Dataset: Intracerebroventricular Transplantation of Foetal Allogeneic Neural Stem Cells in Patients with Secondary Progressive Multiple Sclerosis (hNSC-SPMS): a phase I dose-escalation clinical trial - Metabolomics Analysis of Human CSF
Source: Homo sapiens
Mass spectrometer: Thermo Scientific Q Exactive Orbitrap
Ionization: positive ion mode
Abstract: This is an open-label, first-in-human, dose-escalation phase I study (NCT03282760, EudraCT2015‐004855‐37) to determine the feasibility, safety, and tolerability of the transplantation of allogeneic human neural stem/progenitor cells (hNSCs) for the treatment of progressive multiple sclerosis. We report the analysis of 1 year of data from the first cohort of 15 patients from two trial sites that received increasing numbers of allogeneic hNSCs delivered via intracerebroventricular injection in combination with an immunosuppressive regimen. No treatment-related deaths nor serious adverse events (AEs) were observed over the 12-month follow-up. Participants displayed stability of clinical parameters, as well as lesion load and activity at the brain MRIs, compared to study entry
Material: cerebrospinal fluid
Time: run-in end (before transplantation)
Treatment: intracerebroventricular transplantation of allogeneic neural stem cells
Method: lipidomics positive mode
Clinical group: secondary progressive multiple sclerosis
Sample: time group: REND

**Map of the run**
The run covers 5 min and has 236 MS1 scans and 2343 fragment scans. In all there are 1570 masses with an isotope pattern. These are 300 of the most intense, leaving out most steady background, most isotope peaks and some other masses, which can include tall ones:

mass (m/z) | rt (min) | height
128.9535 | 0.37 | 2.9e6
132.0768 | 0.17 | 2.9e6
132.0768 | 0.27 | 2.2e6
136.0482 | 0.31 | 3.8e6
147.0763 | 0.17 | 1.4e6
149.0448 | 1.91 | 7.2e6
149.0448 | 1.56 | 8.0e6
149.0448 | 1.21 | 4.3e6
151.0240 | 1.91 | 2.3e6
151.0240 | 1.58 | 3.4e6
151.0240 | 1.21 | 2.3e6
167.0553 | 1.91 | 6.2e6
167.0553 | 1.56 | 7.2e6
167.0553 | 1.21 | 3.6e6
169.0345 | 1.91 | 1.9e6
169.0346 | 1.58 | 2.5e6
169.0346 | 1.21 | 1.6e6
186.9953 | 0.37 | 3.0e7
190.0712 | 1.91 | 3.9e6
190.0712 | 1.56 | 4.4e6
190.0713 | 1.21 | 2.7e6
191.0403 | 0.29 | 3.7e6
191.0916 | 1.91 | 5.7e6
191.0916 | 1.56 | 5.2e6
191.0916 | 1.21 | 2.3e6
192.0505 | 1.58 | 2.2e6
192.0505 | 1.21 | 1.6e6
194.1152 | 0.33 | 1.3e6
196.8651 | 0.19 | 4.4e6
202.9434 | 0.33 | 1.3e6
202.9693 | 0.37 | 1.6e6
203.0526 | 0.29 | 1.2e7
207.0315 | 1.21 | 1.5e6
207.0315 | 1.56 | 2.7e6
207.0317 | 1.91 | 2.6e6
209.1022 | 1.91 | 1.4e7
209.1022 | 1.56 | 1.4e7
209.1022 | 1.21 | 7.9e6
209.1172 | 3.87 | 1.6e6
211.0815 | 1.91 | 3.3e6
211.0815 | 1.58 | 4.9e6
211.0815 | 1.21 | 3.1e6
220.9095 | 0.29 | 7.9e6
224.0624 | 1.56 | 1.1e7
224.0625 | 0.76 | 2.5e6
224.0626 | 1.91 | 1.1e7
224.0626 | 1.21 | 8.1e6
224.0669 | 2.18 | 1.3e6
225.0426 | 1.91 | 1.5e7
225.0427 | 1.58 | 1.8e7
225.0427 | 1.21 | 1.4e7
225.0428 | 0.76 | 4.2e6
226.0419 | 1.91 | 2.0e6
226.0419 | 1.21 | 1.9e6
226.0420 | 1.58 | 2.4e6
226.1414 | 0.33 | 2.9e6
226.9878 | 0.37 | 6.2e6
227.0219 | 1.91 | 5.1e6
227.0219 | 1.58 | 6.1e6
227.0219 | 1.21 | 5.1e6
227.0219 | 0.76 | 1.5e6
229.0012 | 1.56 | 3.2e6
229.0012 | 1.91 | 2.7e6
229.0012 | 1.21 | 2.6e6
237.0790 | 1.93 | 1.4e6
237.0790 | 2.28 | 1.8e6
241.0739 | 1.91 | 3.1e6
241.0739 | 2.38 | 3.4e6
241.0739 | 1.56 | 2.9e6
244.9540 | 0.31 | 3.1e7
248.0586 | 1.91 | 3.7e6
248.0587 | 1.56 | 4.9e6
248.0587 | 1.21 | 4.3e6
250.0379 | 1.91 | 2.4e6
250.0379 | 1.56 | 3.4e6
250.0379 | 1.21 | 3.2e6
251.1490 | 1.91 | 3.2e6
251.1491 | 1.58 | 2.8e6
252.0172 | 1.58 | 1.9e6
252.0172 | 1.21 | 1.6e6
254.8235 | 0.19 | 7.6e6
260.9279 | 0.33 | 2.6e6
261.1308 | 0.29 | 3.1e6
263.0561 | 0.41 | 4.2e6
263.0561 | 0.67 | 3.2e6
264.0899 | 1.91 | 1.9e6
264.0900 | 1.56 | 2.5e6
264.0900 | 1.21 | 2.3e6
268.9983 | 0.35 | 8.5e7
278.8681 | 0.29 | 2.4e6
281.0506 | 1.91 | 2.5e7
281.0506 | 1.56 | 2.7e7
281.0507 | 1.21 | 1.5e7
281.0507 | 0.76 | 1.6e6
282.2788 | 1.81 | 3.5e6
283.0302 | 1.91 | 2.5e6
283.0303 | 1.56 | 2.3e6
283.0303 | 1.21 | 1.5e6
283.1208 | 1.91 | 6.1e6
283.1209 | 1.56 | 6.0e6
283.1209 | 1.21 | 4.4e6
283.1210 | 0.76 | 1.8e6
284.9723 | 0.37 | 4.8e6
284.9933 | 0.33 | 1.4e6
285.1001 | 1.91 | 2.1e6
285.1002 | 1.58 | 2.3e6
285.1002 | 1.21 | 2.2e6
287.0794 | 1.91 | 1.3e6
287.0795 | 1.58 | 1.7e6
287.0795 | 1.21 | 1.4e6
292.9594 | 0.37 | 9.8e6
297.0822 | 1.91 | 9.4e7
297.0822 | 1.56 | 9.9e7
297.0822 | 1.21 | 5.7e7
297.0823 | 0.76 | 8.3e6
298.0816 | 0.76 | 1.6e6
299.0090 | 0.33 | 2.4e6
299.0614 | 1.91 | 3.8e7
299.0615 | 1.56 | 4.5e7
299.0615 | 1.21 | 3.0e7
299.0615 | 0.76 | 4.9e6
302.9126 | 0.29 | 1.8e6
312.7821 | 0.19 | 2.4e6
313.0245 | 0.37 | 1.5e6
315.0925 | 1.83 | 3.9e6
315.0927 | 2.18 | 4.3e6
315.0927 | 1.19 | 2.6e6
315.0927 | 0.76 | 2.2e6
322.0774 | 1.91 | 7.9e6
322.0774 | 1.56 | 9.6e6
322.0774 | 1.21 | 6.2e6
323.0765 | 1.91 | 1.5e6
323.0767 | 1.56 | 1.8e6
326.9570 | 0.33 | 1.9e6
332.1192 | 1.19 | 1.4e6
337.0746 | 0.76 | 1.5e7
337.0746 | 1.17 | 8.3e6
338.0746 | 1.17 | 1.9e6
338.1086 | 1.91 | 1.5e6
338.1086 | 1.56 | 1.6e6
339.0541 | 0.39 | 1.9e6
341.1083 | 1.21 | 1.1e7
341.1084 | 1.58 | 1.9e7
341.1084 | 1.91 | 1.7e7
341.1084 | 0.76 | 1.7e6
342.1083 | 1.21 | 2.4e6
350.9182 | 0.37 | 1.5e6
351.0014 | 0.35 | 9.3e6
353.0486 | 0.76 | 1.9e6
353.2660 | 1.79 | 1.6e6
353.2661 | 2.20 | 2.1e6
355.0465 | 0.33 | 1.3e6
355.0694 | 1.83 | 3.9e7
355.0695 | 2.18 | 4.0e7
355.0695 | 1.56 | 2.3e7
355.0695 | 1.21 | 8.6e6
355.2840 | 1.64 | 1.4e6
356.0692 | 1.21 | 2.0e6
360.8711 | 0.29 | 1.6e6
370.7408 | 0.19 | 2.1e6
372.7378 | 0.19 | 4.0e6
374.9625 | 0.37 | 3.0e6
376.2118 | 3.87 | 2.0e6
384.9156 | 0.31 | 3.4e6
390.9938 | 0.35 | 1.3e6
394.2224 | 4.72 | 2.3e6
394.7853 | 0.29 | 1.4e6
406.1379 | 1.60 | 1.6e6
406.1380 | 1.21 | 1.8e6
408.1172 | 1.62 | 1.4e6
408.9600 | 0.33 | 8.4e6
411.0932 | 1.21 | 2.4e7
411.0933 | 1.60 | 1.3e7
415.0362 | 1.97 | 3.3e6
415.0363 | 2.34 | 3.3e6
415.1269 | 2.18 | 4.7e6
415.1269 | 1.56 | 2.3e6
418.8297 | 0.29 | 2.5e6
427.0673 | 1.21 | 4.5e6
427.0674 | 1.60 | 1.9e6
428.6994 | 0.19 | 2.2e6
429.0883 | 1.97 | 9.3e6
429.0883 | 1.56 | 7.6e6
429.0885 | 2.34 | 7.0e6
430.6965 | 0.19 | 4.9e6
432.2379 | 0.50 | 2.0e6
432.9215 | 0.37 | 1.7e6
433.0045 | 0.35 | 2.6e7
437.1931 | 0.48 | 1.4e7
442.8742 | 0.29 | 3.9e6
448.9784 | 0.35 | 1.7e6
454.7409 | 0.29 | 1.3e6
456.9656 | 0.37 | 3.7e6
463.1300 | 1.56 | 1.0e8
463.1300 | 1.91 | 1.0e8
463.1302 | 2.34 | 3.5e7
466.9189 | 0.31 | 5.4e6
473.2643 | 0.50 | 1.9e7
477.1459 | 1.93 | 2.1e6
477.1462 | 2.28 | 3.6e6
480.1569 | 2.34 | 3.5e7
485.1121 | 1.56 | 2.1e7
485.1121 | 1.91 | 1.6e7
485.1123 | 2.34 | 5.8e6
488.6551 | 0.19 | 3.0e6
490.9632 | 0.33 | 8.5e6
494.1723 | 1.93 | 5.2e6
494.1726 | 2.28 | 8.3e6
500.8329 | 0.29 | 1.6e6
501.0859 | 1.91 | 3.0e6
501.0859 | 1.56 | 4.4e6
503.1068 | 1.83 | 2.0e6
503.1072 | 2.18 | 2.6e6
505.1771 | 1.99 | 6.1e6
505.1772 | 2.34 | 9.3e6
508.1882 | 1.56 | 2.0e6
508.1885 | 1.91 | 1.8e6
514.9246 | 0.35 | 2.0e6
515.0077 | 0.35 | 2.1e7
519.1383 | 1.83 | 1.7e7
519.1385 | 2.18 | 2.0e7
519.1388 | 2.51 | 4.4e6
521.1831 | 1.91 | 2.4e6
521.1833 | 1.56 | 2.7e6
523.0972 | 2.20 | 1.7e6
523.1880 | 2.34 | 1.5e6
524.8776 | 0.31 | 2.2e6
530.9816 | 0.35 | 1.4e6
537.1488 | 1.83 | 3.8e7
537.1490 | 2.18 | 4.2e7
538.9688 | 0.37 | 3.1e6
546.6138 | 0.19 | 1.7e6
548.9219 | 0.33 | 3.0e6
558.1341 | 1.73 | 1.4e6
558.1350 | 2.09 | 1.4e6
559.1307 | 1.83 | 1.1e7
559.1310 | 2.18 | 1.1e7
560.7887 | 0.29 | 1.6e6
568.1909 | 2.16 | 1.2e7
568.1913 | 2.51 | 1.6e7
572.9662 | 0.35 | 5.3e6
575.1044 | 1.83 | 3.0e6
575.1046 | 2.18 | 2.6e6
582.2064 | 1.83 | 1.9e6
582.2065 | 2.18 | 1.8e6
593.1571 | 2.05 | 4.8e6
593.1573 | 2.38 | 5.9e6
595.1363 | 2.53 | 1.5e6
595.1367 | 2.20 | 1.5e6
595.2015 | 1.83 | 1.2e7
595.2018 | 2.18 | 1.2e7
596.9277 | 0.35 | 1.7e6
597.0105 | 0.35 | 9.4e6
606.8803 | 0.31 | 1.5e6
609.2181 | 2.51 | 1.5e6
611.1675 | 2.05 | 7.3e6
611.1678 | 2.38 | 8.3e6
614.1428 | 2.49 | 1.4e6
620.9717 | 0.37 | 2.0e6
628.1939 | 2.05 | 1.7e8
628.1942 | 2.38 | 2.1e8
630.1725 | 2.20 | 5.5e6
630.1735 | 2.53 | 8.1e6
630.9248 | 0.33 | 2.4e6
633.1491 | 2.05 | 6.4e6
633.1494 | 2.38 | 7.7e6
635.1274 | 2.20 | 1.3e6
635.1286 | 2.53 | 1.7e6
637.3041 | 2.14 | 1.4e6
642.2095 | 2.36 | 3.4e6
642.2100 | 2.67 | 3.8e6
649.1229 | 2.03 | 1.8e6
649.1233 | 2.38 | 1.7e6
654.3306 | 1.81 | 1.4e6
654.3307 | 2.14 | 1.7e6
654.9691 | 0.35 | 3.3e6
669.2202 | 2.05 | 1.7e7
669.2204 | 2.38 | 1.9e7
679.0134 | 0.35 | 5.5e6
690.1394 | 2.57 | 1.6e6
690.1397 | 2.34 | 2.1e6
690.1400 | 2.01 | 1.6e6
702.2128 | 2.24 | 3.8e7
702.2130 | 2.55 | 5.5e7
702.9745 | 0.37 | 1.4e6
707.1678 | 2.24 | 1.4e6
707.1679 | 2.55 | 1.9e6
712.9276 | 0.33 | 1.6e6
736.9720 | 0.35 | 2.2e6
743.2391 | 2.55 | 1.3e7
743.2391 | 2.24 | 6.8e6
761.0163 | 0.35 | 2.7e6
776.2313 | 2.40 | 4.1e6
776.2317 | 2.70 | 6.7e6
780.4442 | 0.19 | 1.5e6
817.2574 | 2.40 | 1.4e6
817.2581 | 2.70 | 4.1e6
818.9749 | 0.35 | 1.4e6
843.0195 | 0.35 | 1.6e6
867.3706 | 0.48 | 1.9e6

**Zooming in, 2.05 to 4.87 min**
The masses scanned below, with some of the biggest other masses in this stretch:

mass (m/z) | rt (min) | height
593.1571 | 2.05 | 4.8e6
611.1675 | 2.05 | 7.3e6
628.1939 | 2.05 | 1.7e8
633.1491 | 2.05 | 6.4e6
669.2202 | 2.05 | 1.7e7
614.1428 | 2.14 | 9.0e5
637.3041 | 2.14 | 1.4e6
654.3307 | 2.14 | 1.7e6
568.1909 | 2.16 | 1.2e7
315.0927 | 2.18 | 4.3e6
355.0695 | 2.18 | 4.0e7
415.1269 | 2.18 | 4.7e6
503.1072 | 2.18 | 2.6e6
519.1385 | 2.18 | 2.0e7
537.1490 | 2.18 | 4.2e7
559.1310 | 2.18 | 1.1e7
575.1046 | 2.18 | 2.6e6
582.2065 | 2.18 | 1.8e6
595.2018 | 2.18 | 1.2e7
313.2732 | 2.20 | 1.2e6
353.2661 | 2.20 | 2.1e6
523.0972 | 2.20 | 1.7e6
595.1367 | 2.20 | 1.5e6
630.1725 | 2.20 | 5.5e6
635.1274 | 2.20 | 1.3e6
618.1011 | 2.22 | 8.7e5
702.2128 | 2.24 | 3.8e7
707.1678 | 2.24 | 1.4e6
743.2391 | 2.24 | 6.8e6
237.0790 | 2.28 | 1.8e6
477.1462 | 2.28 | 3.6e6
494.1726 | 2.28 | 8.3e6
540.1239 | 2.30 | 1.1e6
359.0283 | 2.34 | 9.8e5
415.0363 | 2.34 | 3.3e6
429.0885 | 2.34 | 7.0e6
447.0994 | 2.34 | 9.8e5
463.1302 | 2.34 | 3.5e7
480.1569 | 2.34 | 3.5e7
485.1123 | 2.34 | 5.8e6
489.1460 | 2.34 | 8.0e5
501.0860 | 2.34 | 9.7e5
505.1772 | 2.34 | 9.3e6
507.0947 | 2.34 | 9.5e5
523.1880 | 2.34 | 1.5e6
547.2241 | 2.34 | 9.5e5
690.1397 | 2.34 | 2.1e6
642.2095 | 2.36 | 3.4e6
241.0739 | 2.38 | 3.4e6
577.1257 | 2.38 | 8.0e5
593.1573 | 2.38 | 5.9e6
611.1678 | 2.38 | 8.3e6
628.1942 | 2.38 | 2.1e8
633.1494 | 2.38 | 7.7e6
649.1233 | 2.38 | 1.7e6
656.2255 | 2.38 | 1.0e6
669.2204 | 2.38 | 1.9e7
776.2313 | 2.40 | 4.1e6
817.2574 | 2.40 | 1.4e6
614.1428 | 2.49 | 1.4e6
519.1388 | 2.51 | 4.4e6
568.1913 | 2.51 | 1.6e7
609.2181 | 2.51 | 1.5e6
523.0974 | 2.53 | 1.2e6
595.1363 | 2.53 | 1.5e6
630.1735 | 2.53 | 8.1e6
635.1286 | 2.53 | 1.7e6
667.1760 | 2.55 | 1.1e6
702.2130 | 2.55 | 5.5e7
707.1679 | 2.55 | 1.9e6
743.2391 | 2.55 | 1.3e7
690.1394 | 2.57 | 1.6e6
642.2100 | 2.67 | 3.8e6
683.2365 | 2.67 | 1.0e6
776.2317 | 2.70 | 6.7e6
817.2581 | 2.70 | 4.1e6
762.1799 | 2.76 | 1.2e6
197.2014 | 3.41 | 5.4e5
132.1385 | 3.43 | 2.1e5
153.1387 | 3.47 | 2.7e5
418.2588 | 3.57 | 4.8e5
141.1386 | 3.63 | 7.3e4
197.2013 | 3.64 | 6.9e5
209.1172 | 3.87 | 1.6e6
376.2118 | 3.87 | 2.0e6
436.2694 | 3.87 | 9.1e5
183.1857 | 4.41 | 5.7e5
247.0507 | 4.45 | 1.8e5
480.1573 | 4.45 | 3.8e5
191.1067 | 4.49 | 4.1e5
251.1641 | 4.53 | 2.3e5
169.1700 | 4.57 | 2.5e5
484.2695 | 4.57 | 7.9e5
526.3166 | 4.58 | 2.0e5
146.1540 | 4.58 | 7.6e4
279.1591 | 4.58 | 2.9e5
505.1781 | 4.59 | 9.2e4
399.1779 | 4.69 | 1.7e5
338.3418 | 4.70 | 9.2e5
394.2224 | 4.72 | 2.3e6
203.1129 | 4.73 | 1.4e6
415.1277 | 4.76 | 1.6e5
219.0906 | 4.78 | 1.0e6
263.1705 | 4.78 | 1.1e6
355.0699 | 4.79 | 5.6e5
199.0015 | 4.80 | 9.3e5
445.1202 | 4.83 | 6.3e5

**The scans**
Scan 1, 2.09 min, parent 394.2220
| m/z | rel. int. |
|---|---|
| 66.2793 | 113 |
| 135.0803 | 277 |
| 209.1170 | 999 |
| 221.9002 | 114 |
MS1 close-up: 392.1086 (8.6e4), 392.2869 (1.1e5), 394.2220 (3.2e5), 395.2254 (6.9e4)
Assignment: Likely Bisphenol A bis(2,3-dihydroxypropyl) ether, CC(C)(c1ccc(OCC(O)CO)cc1)c1ccc(OCC(O)CO)cc1 (C21H28O6, [M+NH4]+). Estimated probability 0.81.
Possible structures for C21H28O6 [M+NH4]+ (probability): Bisphenol A bis(2,3-dihydroxypropyl) ether, CC(C)(c1ccc(OCC(O)CO)cc1)c1ccc(OCC(O)CO)cc1: 0.81; not listed: 0.19
Assigned peaks: m/z 135.0803 C9H11O+; m/z 209.1170 C12H17O3+ (piece *C(C)(C)c1ccc(OCC(O)CO)cc1)

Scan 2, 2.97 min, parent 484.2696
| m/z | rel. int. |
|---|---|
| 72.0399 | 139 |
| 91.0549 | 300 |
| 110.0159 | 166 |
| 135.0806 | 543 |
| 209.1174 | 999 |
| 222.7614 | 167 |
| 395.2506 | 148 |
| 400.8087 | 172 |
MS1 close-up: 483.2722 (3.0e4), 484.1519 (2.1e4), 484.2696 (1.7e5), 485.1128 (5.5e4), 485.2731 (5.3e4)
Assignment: Ion C28H38NO6+, likely [M+NH4]+ of C28H34O6; structure open. Estimated probability 0.95. Likely class: Benzene and substituted derivatives.
Possible structures for C28H34O6 [M+NH4]+ (probability): CC(C)(c1ccc(OCC(O)CO)cc1)c1ccc(OCC(O)COCc2ccccc2)cc1 (in silico): 0.22; not listed: 0.78
Assigned peaks: m/z 91.0549 C7H7+; m/z 135.0806 C9H11O+; m/z 209.1174 C12H17O3+

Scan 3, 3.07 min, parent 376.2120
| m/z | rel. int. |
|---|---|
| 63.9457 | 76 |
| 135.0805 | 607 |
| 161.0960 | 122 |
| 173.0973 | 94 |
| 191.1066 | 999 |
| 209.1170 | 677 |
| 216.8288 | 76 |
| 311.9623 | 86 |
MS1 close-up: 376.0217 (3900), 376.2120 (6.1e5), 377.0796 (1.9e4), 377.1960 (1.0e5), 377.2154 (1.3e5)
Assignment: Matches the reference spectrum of Bisphenol A (2,3-dihydroxypropyl) glycidyl ether. Formula C21H26O5, ion [M+NH4]+, structure CC(C)(c1ccc(OCC(O)CO)cc1)c1ccc(OCC2CO2)cc1. Isomers are not excluded.
Assigned peaks: m/z 135.0805 C9H11O+; m/z 161.0960 C11H13O+; m/z 173.0973 C12H13O+; m/z 191.1066 C12H15O2+ (piece *C(C)(C)c1ccc(OCC2CO2)cc1); m/z 209.1170 C12H17O3+ (piece *C(C)(C)c1ccc(OCC(O)CO)cc1)

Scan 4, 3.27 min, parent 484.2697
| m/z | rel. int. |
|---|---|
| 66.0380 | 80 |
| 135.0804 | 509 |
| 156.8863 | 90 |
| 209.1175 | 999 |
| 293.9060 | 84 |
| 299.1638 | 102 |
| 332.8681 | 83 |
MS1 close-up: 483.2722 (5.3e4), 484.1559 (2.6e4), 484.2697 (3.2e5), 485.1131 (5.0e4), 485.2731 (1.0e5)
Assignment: Ion C28H38NO6+, likely [M+NH4]+ of C28H34O6; structure open. Estimated probability 0.96. Likely class: Benzene and substituted derivatives.
Possible structures for C28H34O6 [M+NH4]+ (probability): CC(C)(c1ccc(OCC(O)CO)cc1)c1ccc(OCC(O)COCc2ccccc2)cc1 (in silico): 0.22; not listed: 0.78
Assigned peaks: m/z 135.0804 C9H11O+; m/z 209.1175 C12H17O3+; m/z 299.1638 C19H23O3+

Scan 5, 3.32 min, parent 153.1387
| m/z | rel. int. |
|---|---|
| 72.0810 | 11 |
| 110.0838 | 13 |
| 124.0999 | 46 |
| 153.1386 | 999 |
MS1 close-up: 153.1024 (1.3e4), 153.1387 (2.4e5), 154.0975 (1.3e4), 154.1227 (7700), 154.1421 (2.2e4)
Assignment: Composition C9H17N2+; not identified further. Estimated probability 0.98.
Assigned peaks: m/z 72.0810 C4H10N+ (C5H7N lost); m/z 153.1386 C9H17N2+ (precursor)

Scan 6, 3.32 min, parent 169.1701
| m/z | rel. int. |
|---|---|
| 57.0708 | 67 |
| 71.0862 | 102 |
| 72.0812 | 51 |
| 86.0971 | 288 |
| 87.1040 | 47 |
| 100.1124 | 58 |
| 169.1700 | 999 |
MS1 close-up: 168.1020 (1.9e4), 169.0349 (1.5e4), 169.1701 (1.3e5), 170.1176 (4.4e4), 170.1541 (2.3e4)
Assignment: Composition C10H21N2+; not identified further. Estimated probability 0.99.
Assigned peaks: m/z 57.0708 C4H9+; m/z 71.0862 C5H11+ (C5H10N2 lost); m/z 72.0812 C4H10N+ (C6H11N lost); m/z 86.0971 C5H12N+ (C5H9N lost); m/z 100.1124 C6H14N+ (C4H7N lost); m/z 169.1700 C10H21N2+ (precursor)

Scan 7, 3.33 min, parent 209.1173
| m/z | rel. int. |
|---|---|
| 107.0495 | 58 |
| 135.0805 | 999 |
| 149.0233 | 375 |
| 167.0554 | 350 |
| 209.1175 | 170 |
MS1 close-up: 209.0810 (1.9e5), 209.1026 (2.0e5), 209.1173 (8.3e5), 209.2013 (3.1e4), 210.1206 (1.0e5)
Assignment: This mass peaks at the same time as that of scan 3, which has this ion among its fragments, so it may be a piece broken off in the ion source. Going by this scan only: Composition C12H17O3+; not identified further. May be an in-source fragment. Estimated probability 0.99.
Assigned peaks: m/z 107.0495 C7H7O+; m/z 135.0805 C9H11O+ (C3H6O2 lost); m/z 209.1175 C12H17O3+ (precursor)

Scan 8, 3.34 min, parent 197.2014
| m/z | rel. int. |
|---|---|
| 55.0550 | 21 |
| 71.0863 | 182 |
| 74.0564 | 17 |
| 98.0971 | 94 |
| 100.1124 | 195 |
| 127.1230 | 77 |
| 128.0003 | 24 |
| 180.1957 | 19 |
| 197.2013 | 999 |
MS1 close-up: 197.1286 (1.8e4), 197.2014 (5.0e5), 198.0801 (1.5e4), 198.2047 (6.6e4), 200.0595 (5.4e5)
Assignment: Composition C12H25N2+; not identified further. Estimated probability 0.99.
Assigned peaks: m/z 55.0550 C4H7+; m/z 71.0863 C5H11+; m/z 98.0971 C6H12N+ (C6H13N lost); m/z 100.1124 C6H14N+ (C6H11N lost); m/z 127.1230 C7H15N2+ (C5H10 lost); m/z 197.2013 C12H25N2+ (precursor)

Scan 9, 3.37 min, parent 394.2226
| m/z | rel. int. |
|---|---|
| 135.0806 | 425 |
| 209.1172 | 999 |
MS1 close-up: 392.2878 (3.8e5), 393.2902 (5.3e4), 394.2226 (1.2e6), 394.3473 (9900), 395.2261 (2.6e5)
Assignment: Bisphenol A bis(2,3-dihydroxypropyl) ether, CC(C)(c1ccc(OCC(O)CO)cc1)c1ccc(OCC(O)CO)cc1; C21H28O6, [M+NH4]+. No standard was run. Estimated probability 0.90.
Possible structures for C21H28O6 [M+NH4]+ (probability): Bisphenol A bis(2,3-dihydroxypropyl) ether, CC(C)(c1ccc(OCC(O)CO)cc1)c1ccc(OCC(O)CO)cc1: 0.90; not listed: 0.10
Assigned peaks: m/z 135.0806 C9H11O+; m/z 209.1172 C12H17O3+ (piece *C(C)(C)c1ccc(OCC(O)CO)cc1)

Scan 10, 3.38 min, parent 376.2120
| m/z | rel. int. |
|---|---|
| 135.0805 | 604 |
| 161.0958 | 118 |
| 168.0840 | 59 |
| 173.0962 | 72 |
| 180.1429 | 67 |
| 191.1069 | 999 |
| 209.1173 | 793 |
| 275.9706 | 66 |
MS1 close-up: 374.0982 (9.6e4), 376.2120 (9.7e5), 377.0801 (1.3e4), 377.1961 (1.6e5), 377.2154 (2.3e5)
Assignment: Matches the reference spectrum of Bisphenol A (2,3-dihydroxypropyl) glycidyl ether. Formula C21H26O5, ion [M+NH4]+, structure CC(C)(c1ccc(OCC(O)CO)cc1)c1ccc(OCC2CO2)cc1.
Assigned peaks: m/z 135.0805 C9H11O+; m/z 161.0958 C11H13O+; m/z 173.0962 C12H13O+; m/z 191.1069 C12H15O2+ (piece *C(C)(C)c1ccc(OCC2CO2)cc1); m/z 209.1173 C12H17O3+ (piece *C(C)(C)c1ccc(OCC(O)CO)cc1)

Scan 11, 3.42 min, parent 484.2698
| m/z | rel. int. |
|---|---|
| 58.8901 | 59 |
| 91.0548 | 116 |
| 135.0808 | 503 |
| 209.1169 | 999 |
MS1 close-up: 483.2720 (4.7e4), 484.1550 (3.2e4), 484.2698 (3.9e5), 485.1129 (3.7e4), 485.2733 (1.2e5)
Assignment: Ion C28H38NO6+, likely [M+NH4]+ of C28H34O6; structure open. Estimated probability 0.99.
Possible structures for C28H34O6 [M+NH4]+ (probability): CC(C)(c1ccc(OCC(O)CO)cc1)c1ccc(OCC(O)COCc2ccccc2)cc1 (in silico): 0.22; not listed: 0.78
Assigned peaks: m/z 91.0548 C7H7+; m/z 135.0808 C9H11O+; m/z 209.1169 C12H17O3+

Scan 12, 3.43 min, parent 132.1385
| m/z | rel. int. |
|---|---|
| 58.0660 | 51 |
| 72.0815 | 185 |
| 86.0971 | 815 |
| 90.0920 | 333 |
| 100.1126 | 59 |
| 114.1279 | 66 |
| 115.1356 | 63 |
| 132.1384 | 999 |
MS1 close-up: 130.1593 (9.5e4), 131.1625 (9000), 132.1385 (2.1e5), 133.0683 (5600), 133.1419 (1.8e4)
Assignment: Composition C7H18NO+; not identified further. Estimated probability 1.00. Likely class: Organonitrogen compounds.
Assigned peaks: m/z 58.0660 C3H8N+ (C4H10O lost); m/z 72.0815 C4H10N+ (C3H8O lost); m/z 86.0971 C5H12N+ (C2H6O lost); m/z 90.0920 C4H12NO+ (C3H6 lost); m/z 100.1126 C6H14N+ (CH4O lost); m/z 114.1279 C7H16N+ (H2O lost); m/z 132.1384 C7H18NO+ (precursor)

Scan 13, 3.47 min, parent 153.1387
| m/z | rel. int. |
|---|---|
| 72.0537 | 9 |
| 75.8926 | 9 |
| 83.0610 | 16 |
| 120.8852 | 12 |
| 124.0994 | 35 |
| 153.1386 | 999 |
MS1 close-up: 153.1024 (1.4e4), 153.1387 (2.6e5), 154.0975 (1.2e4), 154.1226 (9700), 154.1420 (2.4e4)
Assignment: Composition C9H17N2+; not identified further. Estimated probability 0.97.
Assigned peaks: m/z 83.0610 C4H7N2+ (C5H10 lost); m/z 153.1386 C9H17N2+ (precursor)

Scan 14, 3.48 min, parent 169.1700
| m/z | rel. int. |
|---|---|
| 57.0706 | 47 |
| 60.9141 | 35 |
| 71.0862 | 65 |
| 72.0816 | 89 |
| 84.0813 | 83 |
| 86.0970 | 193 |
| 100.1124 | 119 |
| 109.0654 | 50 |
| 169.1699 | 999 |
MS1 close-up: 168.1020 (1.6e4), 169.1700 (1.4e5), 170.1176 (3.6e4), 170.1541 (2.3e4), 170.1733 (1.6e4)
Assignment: Composition C10H21N2+; not identified further. Estimated probability 0.99.
Assigned peaks: m/z 57.0706 C4H9+; m/z 71.0862 C5H11+ (C5H10N2 lost); m/z 72.0816 C4H10N+ (C6H11N lost); m/z 84.0813 C5H10N+ (C5H11N lost); m/z 86.0970 C5H12N+ (C5H9N lost); m/z 100.1124 C6H14N+ (C4H7N lost); m/z 169.1699 C10H21N2+ (precursor)

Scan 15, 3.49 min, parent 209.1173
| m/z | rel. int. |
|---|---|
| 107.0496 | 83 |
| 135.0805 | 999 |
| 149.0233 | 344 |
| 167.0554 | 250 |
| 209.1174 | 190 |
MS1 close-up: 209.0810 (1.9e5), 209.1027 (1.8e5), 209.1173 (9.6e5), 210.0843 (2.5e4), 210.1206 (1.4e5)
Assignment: This mass peaks at the same time as that of scan 3, which has this ion among its fragments, so it may be a piece broken off in the ion source. From this scan alone: Composition C12H17O3+; not identified further. May be an in-source fragment. Estimated probability 0.99.
Assigned peaks: m/z 107.0496 C7H7O+; m/z 135.0805 C9H11O+ (C3H6O2 lost); m/z 209.1174 C12H17O3+ (precursor)

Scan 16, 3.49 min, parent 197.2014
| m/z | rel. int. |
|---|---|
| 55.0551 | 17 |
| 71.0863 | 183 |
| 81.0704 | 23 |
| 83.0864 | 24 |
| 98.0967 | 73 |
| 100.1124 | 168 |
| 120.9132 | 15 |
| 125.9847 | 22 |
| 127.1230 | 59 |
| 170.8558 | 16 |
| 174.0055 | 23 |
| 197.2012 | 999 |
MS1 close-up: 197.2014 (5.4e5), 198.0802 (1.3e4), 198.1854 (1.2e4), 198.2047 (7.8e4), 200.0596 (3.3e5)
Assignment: Composition C12H25N2+; not identified further. Estimated probability 0.99.
Assigned peaks: m/z 55.0551 C4H7+; m/z 71.0863 C5H11+; m/z 81.0704 C6H9+; m/z 83.0864 C6H11+; m/z 98.0967 C6H12N+ (C6H13N lost); m/z 100.1124 C6H14N+ (C6H11N lost); m/z 127.1230 C7H15N2+ (C5H10 lost); m/z 197.2012 C12H25N2+ (precursor)

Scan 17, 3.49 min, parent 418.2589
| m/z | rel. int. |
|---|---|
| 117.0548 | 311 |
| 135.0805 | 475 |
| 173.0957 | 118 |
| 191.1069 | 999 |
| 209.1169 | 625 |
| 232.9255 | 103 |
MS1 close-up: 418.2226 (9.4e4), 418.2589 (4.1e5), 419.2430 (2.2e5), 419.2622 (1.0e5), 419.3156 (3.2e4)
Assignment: Ion C24H36NO5+, likely [M+NH4]+ of C24H32O5; structure open. Estimated probability 0.99.
Possible structures for C24H32O5 [M+NH4]+ (probability): CCCOCC(O)COc1ccc(C(C)(C)c2ccc(OCC3CO3)cc2)cc1: 0.27; CC(C)OCC(O)COc1ccc(C(C)(C)c2ccc(OCC3CO3)cc2)cc1 (in silico): 0.16; not listed: 0.57
Assigned peaks: m/z 117.0548 C5H9O3+; m/z 135.0805 C9H11O+; m/z 173.0957 C12H13O+; m/z 191.1069 C12H15O2+; m/z 209.1169 C12H17O3+

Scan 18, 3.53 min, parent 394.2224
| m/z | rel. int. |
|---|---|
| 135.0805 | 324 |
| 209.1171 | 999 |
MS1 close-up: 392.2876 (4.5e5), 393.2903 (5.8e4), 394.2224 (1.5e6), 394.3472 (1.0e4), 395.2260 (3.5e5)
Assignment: Bisphenol A bis(2,3-dihydroxypropyl) ether, CC(C)(c1ccc(OCC(O)CO)cc1)c1ccc(OCC(O)CO)cc1; C21H28O6, [M+NH4]+. No standard was run. Estimated probability 0.90.
Possible structures for C21H28O6 [M+NH4]+ (probability): Bisphenol A bis(2,3-dihydroxypropyl) ether, CC(C)(c1ccc(OCC(O)CO)cc1)c1ccc(OCC(O)CO)cc1: 0.90; not listed: 0.10
Assigned peaks: m/z 135.0805 C9H11O+; m/z 209.1171 C12H17O3+ (piece *C(C)(C)c1ccc(OCC(O)CO)cc1)

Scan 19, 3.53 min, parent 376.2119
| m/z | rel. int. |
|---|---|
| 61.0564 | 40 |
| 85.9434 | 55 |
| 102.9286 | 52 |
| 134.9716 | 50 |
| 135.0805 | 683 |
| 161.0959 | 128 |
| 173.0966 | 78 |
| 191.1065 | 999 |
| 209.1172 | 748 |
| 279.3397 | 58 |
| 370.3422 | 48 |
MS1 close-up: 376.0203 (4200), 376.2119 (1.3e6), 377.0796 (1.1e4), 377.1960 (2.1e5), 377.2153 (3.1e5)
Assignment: Putatively Bisphenol A (2,3-dihydroxypropyl) glycidyl ether (C21H26O5, [M+NH4]+): CC(C)(c1ccc(OCC(O)CO)cc1)c1ccc(OCC2CO2)cc1.
Assigned peaks: m/z 135.0805 C9H11O+; m/z 161.0959 C11H13O+; m/z 173.0966 C12H13O+; m/z 191.1065 C12H15O2+ (piece *C(C)(C)c1ccc(OCC2CO2)cc1); m/z 209.1172 C12H17O3+ (piece *C(C)(C)c1ccc(OCC(O)CO)cc1)

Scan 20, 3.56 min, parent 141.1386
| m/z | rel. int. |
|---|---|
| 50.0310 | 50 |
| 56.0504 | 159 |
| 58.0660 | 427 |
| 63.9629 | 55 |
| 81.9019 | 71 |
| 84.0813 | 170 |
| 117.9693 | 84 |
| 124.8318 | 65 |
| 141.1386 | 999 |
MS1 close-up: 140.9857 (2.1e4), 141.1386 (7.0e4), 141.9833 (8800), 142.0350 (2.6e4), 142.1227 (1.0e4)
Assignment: Composition C8H17N2+; not identified further. Estimated probability 1.00.
Assigned peaks: m/z 56.0504 C3H6N+ (C5H11N lost); m/z 58.0660 C3H8N+ (C5H9N lost); m/z 84.0813 C5H10N+ (C3H7N lost); m/z 141.1386 C8H17N2+ (precursor)

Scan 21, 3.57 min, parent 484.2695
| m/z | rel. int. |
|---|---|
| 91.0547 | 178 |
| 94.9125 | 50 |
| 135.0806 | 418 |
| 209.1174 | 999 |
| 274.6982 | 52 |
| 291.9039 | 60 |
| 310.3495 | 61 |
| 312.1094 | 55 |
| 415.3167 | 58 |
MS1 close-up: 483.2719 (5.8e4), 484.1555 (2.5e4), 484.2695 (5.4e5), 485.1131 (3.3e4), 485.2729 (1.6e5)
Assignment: Ion C28H38NO6+, likely [M+NH4]+ of C28H34O6; structure open. Estimated probability 0.97.
Possible structures for C28H34O6 [M+NH4]+ (probability): CC(C)(c1ccc(OCC(O)CO)cc1)c1ccc(OCC(O)COCc2ccccc2)cc1 (in silico): 0.22; not listed: 0.78
Assigned peaks: m/z 91.0547 C7H7+; m/z 135.0806 C9H11O+; m/z 209.1174 C12H17O3+

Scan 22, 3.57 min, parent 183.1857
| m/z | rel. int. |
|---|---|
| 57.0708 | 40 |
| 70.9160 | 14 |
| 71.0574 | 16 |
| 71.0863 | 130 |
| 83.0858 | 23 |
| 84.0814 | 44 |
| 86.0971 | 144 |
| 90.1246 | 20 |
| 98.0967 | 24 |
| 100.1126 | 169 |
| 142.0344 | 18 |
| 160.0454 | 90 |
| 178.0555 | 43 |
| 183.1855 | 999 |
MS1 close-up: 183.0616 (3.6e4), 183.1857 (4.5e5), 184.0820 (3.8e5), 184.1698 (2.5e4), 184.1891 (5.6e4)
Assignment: Composition C11H23N2+; not identified further. Estimated probability 0.99.
Assigned peaks: m/z 57.0708 C4H9+; m/z 71.0863 C5H11+; m/z 83.0858 C6H11+; m/z 84.0814 C5H10N+ (C6H13N lost); m/z 86.0971 C5H12N+ (C6H11N lost); m/z 98.0967 C6H12N+ (C5H11N lost); m/z 100.1126 C6H14N+ (C5H9N lost); m/z 183.1855 C11H23N2+ (precursor)

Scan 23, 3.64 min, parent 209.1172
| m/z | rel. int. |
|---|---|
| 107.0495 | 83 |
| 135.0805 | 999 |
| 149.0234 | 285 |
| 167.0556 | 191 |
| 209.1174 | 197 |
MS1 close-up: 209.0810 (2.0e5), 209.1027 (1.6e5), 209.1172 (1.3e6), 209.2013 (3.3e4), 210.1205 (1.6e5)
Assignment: This mass peaks at the same time as that of scan 3, whose fragments include this mass, so it may be a piece broken off in the ion source. Without that clue: Composition C12H17O3+; not identified further. May be an in-source fragment. Estimated probability 0.99.
Assigned peaks: m/z 107.0495 C7H7O+; m/z 135.0805 C9H11O+ (C3H6O2 lost); m/z 209.1174 C12H17O3+ (precursor)

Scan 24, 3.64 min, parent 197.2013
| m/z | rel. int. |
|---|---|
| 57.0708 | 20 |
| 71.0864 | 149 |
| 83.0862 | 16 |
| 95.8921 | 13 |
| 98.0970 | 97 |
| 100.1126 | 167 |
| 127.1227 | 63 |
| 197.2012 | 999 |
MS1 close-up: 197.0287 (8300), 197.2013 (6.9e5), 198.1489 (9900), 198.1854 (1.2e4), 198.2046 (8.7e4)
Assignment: Composition C12H25N2+; not identified further. Estimated probability 0.99.
Assigned peaks: m/z 57.0708 C4H9+; m/z 71.0864 C5H11+; m/z 83.0862 C6H11+; m/z 98.0970 C6H12N+ (C6H13N lost); m/z 100.1126 C6H14N+ (C6H11N lost); m/z 127.1227 C7H15N2+ (C5H10 lost); m/z 197.2012 C12H25N2+ (precursor)

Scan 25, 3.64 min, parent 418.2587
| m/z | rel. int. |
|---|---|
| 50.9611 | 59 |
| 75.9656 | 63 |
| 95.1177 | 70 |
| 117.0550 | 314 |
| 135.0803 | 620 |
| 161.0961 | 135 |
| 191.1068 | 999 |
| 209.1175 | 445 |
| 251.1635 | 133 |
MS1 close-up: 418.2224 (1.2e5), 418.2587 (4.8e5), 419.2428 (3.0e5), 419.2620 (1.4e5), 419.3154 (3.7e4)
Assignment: Ion C24H36NO5+, likely [M+NH4]+ of C24H32O5; structure open. Estimated probability 0.99.
Possible structures for C24H32O5 [M+NH4]+ (probability): CCCOCC(O)COc1ccc(C(C)(C)c2ccc(OCC3CO3)cc2)cc1: 0.27; CC(C)OCC(O)COc1ccc(C(C)(C)c2ccc(OCC3CO3)cc2)cc1 (in silico): 0.16; not listed: 0.57
Assigned peaks: m/z 117.0550 C5H9O3+; m/z 135.0803 C9H11O+; m/z 161.0961 C11H13O+; m/z 191.1068 C12H15O2+; m/z 209.1175 C12H17O3+; m/z 251.1635 C15H23O3+

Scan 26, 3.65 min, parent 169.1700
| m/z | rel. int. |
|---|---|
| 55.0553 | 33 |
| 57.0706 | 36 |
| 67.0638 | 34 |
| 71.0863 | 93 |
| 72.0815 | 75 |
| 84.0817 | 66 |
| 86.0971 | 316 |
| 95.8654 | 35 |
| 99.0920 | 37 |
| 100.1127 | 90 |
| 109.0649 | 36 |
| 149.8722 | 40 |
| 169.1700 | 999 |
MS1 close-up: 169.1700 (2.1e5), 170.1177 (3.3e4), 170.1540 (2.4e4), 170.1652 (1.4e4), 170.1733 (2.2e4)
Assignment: Composition C10H21N2+; not identified further. Estimated probability 0.99.
Assigned peaks: m/z 55.0553 C4H7+; m/z 57.0706 C4H9+; m/z 71.0863 C5H11+ (C5H10N2 lost); m/z 72.0815 C4H10N+ (C6H11N lost); m/z 84.0817 C5H10N+ (C5H11N lost); m/z 86.0971 C5H12N+ (C5H9N lost); m/z 99.0920 C5H11N2+ (C5H10 lost); m/z 100.1127 C6H14N+ (C4H7N lost); m/z 169.1700 C10H21N2+ (precursor)

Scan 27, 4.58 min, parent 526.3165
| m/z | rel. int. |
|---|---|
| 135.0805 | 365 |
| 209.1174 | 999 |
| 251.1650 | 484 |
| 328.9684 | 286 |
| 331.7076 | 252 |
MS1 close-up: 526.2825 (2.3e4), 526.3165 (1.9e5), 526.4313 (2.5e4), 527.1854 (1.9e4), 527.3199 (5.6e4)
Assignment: Ion C31H44NO6+, likely [M+NH4]+ of C31H40O6; structure open. Estimated probability 0.87. Likely class: Benzene and substituted derivatives. This scan alone may not settle the call.
Possible structures for C31H40O6 [M+NH4]+ (probability): CC(C)OCC(O)COc1ccc(C(C)(C)c2ccc(OCC(O)COCc3ccccc3)cc2)cc1 (in silico): 0.17; not listed: 0.83
Assigned peaks: m/z 135.0805 C9H11O+; m/z 209.1174 C12H17O3+; m/z 251.1650 C15H23O3+

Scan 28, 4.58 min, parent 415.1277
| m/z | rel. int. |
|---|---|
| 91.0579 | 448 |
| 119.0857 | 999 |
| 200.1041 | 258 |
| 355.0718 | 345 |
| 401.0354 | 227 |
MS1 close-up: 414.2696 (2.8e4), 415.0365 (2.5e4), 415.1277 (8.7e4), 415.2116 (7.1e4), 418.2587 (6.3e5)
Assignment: Reads as siloxane background ion. This scan alone may not settle the call. Estimated probability 0.93. The spectrum may be mixed.

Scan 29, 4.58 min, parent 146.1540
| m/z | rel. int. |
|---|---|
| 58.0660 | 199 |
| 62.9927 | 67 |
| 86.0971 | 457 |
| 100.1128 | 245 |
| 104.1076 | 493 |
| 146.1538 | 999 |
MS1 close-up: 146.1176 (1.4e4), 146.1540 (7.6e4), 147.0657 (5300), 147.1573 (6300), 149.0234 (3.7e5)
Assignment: Ion C8H20NO+, likely [M+H]+ of C8H19NO; structure open. Estimated probability 0.90.
Possible structures for C8H19NO [M+H]+ (probability): N-ethyl-N-propylpropan-1-amine oxide, CCC[N+]([O-])(CC)CCC: 0.31; CCCC[N+](C)([O-])CCC (in silico): 0.06; not listed: 0.63
Assigned peaks: m/z 58.0660 C3H8N+ (C5H12O lost); m/z 86.0971 C5H12N+ (C3H8O lost); m/z 100.1128 C6H14N+ (C2H6O lost); m/z 104.1076 C5H14NO+ (C3H6 lost); m/z 146.1538 C8H20NO+ (precursor)

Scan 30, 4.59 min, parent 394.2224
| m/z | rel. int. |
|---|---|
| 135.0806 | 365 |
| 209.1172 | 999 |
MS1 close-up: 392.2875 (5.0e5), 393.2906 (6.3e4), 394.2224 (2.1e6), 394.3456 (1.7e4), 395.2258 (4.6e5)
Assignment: Likely Bisphenol A bis(2,3-dihydroxypropyl) ether, CC(C)(c1ccc(OCC(O)CO)cc1)c1ccc(OCC(O)CO)cc1 (C21H28O6, [M+NH4]+). Estimated probability 0.84.
Possible structures for C21H28O6 [M+NH4]+ (probability): Bisphenol A bis(2,3-dihydroxypropyl) ether, CC(C)(c1ccc(OCC(O)CO)cc1)c1ccc(OCC(O)CO)cc1: 0.84; not listed: 0.16
Assigned peaks: m/z 135.0806 C9H11O+; m/z 209.1172 C12H17O3+ (piece *C(C)(C)c1ccc(OCC(O)CO)cc1)

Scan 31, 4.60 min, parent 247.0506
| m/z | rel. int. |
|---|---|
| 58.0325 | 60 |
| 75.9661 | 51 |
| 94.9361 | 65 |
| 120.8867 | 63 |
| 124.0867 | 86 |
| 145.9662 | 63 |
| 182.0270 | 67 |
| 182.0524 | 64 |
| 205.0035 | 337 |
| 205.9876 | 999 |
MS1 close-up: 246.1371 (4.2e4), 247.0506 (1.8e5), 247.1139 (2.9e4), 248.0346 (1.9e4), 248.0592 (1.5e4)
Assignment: Reads as inorganic or metal-containing ion. This scan alone may not settle the call. Estimated probability 0.78.

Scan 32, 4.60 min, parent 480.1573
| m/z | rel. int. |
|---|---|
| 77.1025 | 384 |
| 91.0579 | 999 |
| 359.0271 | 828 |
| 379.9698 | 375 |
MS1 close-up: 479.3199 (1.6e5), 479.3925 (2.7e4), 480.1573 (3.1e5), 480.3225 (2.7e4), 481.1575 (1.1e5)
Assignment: Reads as siloxane background ion. This scan alone may not settle the call. Estimated probability 0.93.

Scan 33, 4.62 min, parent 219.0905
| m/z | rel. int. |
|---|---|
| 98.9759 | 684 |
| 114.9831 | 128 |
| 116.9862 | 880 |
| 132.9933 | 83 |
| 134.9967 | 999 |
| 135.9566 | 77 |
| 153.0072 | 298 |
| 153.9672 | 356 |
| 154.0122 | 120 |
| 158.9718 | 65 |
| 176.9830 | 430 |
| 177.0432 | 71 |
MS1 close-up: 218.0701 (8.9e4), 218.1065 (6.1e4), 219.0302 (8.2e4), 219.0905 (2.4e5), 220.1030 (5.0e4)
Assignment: Reads as calcium adduct ion (CaC8H19O4+). Estimated probability 0.91.

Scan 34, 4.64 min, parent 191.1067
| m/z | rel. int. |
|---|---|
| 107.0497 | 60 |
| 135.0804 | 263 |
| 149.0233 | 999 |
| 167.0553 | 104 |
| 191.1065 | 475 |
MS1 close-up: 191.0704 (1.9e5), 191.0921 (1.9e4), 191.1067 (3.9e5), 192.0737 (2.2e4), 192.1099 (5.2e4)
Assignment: Composition C12H15O2+; not identified further. This ion alone may not settle the call. Much of the strong signal is not assigned to this ion.

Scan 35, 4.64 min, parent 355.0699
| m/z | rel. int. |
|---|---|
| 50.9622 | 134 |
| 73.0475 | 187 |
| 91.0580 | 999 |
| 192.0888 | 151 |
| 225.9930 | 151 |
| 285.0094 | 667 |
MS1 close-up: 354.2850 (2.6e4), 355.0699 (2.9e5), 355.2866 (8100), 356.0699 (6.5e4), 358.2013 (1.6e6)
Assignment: Reads as siloxane background ion. Estimated probability 0.95.

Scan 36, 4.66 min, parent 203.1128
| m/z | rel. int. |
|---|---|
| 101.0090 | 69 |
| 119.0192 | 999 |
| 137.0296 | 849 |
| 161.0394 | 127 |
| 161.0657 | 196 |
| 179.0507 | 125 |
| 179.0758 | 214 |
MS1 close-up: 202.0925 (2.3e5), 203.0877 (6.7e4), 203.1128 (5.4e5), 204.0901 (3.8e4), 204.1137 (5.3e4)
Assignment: Reads as magnesium adduct ion (MgC8H19O4+). Estimated probability 0.80.

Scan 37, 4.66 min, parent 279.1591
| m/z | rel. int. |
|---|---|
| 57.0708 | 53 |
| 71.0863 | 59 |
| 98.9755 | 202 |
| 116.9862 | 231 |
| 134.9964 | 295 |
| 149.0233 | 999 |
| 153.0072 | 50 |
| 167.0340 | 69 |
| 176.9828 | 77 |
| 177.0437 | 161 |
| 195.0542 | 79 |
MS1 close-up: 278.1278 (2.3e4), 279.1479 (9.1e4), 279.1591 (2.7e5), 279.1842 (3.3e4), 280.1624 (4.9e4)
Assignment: [M+H]+ of C16H22O4; best candidate, uncertain: MEHP, CCCCC(CC)COC(=O)c1ccccc1C(=O)O. Estimated probability 0.55.
Possible structures for C16H22O4 [M+H]+ (probability): MEHP, CCCCC(CC)COC(=O)c1ccccc1C(=O)O: 0.55; Dibutyl phthalate, CCCCOC(=O)c1ccccc1C(=O)OCCCC: 0.08; Octyl hydrogen phthalate, CCCCCCCCOC(=O)c1ccccc1C(=O)O: 0.06; Diisobutyl phthalate, CC(C)COC(=O)c1ccccc1C(=O)OCC(C)C: 0.04; not listed: 0.27
Assigned peaks: m/z 57.0708 C4H9+; m/z 71.0863 C5H11+; m/z 149.0233 C8H5O3+; m/z 167.0340 C8H7O4+

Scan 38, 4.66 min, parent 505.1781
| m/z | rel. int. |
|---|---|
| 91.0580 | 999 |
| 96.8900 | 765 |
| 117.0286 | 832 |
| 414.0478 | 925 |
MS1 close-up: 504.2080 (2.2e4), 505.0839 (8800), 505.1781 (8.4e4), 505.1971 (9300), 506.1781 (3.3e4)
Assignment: Reads as siloxane background ion. This scan alone may not settle the call. Estimated probability 0.93.

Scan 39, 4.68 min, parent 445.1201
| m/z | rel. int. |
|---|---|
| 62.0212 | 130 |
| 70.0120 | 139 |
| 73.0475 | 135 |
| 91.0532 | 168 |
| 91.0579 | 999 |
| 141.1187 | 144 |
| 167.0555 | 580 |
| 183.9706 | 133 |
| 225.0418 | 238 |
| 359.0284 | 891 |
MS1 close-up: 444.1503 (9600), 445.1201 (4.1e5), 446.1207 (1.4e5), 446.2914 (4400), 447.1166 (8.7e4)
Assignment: Reads as siloxane background ion. Estimated probability 0.61.

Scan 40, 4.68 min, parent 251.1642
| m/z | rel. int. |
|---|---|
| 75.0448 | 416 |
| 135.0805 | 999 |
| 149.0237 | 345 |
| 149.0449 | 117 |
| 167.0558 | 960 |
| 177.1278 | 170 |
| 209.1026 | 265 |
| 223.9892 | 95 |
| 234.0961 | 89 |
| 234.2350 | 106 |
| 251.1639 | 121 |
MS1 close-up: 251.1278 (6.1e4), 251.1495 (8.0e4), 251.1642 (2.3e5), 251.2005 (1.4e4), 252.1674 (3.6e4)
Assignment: Ion formula probably C15H23O3+. Much of the strong signal is not assigned to this ion.

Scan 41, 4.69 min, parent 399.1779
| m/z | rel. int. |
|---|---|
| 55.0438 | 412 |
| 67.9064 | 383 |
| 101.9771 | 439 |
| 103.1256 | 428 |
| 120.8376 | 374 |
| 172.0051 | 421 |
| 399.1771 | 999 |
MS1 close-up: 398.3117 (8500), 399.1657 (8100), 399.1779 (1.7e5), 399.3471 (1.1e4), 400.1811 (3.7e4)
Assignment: Ion formula probably C21H28NaO6+. This scan alone may not settle the call. Much of the strong signal is not assigned to this ion.

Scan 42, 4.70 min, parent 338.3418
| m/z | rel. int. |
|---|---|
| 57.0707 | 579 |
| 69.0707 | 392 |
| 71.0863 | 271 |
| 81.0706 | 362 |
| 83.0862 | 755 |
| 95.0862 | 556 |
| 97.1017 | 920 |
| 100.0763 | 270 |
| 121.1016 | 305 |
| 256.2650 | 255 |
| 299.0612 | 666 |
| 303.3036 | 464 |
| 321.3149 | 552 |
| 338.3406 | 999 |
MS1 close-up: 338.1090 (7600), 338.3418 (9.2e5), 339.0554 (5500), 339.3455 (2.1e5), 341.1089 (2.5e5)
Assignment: Likely the lipid FA 22:1 amide (C22H43NO, [M+H]+). Estimated probability 0.90.
Assigned peaks: m/z 57.0707 C4H9+; m/z 69.0707 C5H9+; m/z 71.0863 C5H11+; m/z 81.0706 C6H9+; m/z 83.0862 C6H11+; m/z 95.0862 C7H11+; m/z 97.1017 C7H13+; m/z 100.0763 C5H10NO+; m/z 121.1016 C9H13+; m/z 256.2650 C16H34NO+ (C6H10 lost); m/z 321.3149 C22H41O+ (NH3 lost); m/z 338.3406 C22H44NO+ (precursor)

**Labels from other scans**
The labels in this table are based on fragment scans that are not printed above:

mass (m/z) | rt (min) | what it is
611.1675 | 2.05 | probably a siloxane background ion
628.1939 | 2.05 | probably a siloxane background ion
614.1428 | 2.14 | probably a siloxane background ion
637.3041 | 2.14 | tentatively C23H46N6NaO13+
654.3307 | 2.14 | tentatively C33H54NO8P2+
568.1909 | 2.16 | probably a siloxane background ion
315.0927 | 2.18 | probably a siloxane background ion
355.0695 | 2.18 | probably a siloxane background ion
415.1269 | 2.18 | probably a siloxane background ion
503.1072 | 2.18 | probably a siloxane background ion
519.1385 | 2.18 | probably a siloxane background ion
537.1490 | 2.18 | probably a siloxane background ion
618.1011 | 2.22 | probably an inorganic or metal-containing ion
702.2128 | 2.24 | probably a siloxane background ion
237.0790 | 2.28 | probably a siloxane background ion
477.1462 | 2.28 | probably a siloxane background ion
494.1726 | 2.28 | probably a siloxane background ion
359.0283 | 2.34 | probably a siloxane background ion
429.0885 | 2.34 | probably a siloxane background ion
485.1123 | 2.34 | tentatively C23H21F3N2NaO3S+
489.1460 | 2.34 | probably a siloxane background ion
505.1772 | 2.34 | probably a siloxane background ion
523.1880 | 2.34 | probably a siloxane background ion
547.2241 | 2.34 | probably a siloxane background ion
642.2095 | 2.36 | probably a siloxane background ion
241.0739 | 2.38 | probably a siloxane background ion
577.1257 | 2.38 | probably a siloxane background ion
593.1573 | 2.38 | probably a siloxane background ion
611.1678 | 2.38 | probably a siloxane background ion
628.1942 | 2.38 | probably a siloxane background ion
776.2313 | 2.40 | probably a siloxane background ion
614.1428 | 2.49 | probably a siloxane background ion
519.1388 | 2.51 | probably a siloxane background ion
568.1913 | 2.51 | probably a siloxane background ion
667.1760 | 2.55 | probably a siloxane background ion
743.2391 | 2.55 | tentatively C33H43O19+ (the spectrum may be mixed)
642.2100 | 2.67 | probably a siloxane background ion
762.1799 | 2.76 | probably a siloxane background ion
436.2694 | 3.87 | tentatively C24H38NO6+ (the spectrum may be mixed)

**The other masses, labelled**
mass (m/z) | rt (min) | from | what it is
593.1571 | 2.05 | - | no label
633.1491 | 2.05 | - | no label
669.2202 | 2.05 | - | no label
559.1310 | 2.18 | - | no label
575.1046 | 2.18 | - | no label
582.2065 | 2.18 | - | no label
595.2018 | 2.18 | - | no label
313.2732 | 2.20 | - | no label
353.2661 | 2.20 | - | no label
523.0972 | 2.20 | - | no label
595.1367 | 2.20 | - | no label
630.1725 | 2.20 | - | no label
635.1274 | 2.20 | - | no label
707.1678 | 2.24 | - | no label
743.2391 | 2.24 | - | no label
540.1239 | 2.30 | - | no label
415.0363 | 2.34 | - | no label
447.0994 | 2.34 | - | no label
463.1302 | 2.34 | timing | probably [M+H]+ of the molecule that gives 485.1123 (tentatively C23H21F3N2O3S)
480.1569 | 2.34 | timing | probably [M+NH4]+ of the molecule that gives 485.1123 (tentatively C23H21F3N2O3S)
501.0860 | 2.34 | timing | probably [M+K]+ of the molecule that gives 485.1123 (tentatively C23H21F3N2O3S)
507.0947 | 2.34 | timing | probably [M+2Na-H]+ of the molecule that gives 485.1123 (tentatively C23H21F3N2O3S)
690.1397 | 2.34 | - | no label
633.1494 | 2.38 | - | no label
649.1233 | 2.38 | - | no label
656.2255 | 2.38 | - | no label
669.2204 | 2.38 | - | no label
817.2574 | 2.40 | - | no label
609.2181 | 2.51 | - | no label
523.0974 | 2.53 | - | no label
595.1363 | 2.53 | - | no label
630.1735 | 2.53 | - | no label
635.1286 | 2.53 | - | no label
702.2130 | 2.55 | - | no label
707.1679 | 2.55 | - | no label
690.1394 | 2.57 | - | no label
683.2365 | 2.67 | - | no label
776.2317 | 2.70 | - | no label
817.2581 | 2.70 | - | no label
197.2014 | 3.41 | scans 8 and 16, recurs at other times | C12H25N2+ (perhaps background, or a peak's tail)
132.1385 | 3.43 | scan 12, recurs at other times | C7H18NO+ (perhaps background, or a peak's tail)
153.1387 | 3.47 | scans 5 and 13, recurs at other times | C9H17N2+ (perhaps background, or a peak's tail)
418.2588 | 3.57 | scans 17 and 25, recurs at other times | probably C24H32O5 [M+NH4]+ (perhaps background, or a peak's tail)
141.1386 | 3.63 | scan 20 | C8H17N2+
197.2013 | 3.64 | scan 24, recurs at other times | C12H25N2+ (perhaps background, or a peak's tail)
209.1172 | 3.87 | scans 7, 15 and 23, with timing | C12H17O3+, probably an in-source fragment of the molecule that gives 376.2118 (C21H26O5), usually a lab contaminant
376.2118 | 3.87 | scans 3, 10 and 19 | putatively Bisphenol A (2,3-dihydroxypropyl) glycidyl ether, C21H26O5 [M+NH4]+, usually a lab contaminant
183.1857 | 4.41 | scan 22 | C11H23N2+
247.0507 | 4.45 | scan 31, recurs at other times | probably an inorganic or metal-containing ion (perhaps background, or a peak's tail)
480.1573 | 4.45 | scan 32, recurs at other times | probably a siloxane background ion (perhaps background, or a peak's tail)
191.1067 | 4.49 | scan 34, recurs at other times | probably C12H15O2+ (the spectrum may be mixed) (perhaps background, or a peak's tail)
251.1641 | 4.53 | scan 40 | tentatively C15H23O3+ (the spectrum may be mixed)
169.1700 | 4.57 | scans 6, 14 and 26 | C10H21N2+
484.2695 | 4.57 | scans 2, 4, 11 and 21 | probably C28H34O6 [M+NH4]+
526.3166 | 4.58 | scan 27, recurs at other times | probably C31H40O6 [M+NH4]+ (perhaps background, or a peak's tail)
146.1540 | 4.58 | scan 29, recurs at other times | probably C8H19NO [M+H]+ (perhaps background, or a peak's tail)
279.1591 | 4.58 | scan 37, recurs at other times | tentatively MEHP, C16H22O4 [M+H]+, usually a lab contaminant (perhaps background, or a peak's tail)
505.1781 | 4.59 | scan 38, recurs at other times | probably a siloxane background ion (perhaps background, or a peak's tail)
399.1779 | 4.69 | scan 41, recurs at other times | tentatively C21H28NaO6+ (the spectrum may be mixed) (perhaps background, or a peak's tail)
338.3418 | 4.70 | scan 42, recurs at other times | likely FA 22:1 amide, C22H43NO [M+H]+, usually a lab contaminant (perhaps background, or a peak's tail)
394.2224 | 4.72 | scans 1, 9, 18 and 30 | likely Bisphenol A bis(2,3-dihydroxypropyl) ether, C21H28O6 [M+NH4]+, usually a lab contaminant
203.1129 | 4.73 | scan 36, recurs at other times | probably a magnesium adduct ion (perhaps background, or a peak's tail)
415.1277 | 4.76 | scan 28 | probably a siloxane background ion
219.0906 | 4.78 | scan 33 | probably a calcium adduct ion
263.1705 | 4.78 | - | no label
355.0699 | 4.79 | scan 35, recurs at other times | probably a siloxane background ion (perhaps background, or a peak's tail)
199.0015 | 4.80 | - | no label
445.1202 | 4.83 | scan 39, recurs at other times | probably a siloxane background ion (perhaps background, or a peak's tail)

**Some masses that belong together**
- At 2.34 min, 5 masses probably come from one molecule, C23H21F3N2O3S: 485.1123 [M+Na]+, 463.1302 [M+H]+, 480.1569 [M+NH4]+, 501.0860 [M+K]+ and 507.0947 [M+2Na-H]+.
- At 3.87 min, 2 masses probably come from one molecule, putatively Bisphenol A (2,3-dihydroxypropyl) glycidyl ether (C21H26O5), usually a lab contaminant: 376.2118 [M+NH4]+ and 209.1172 fragment.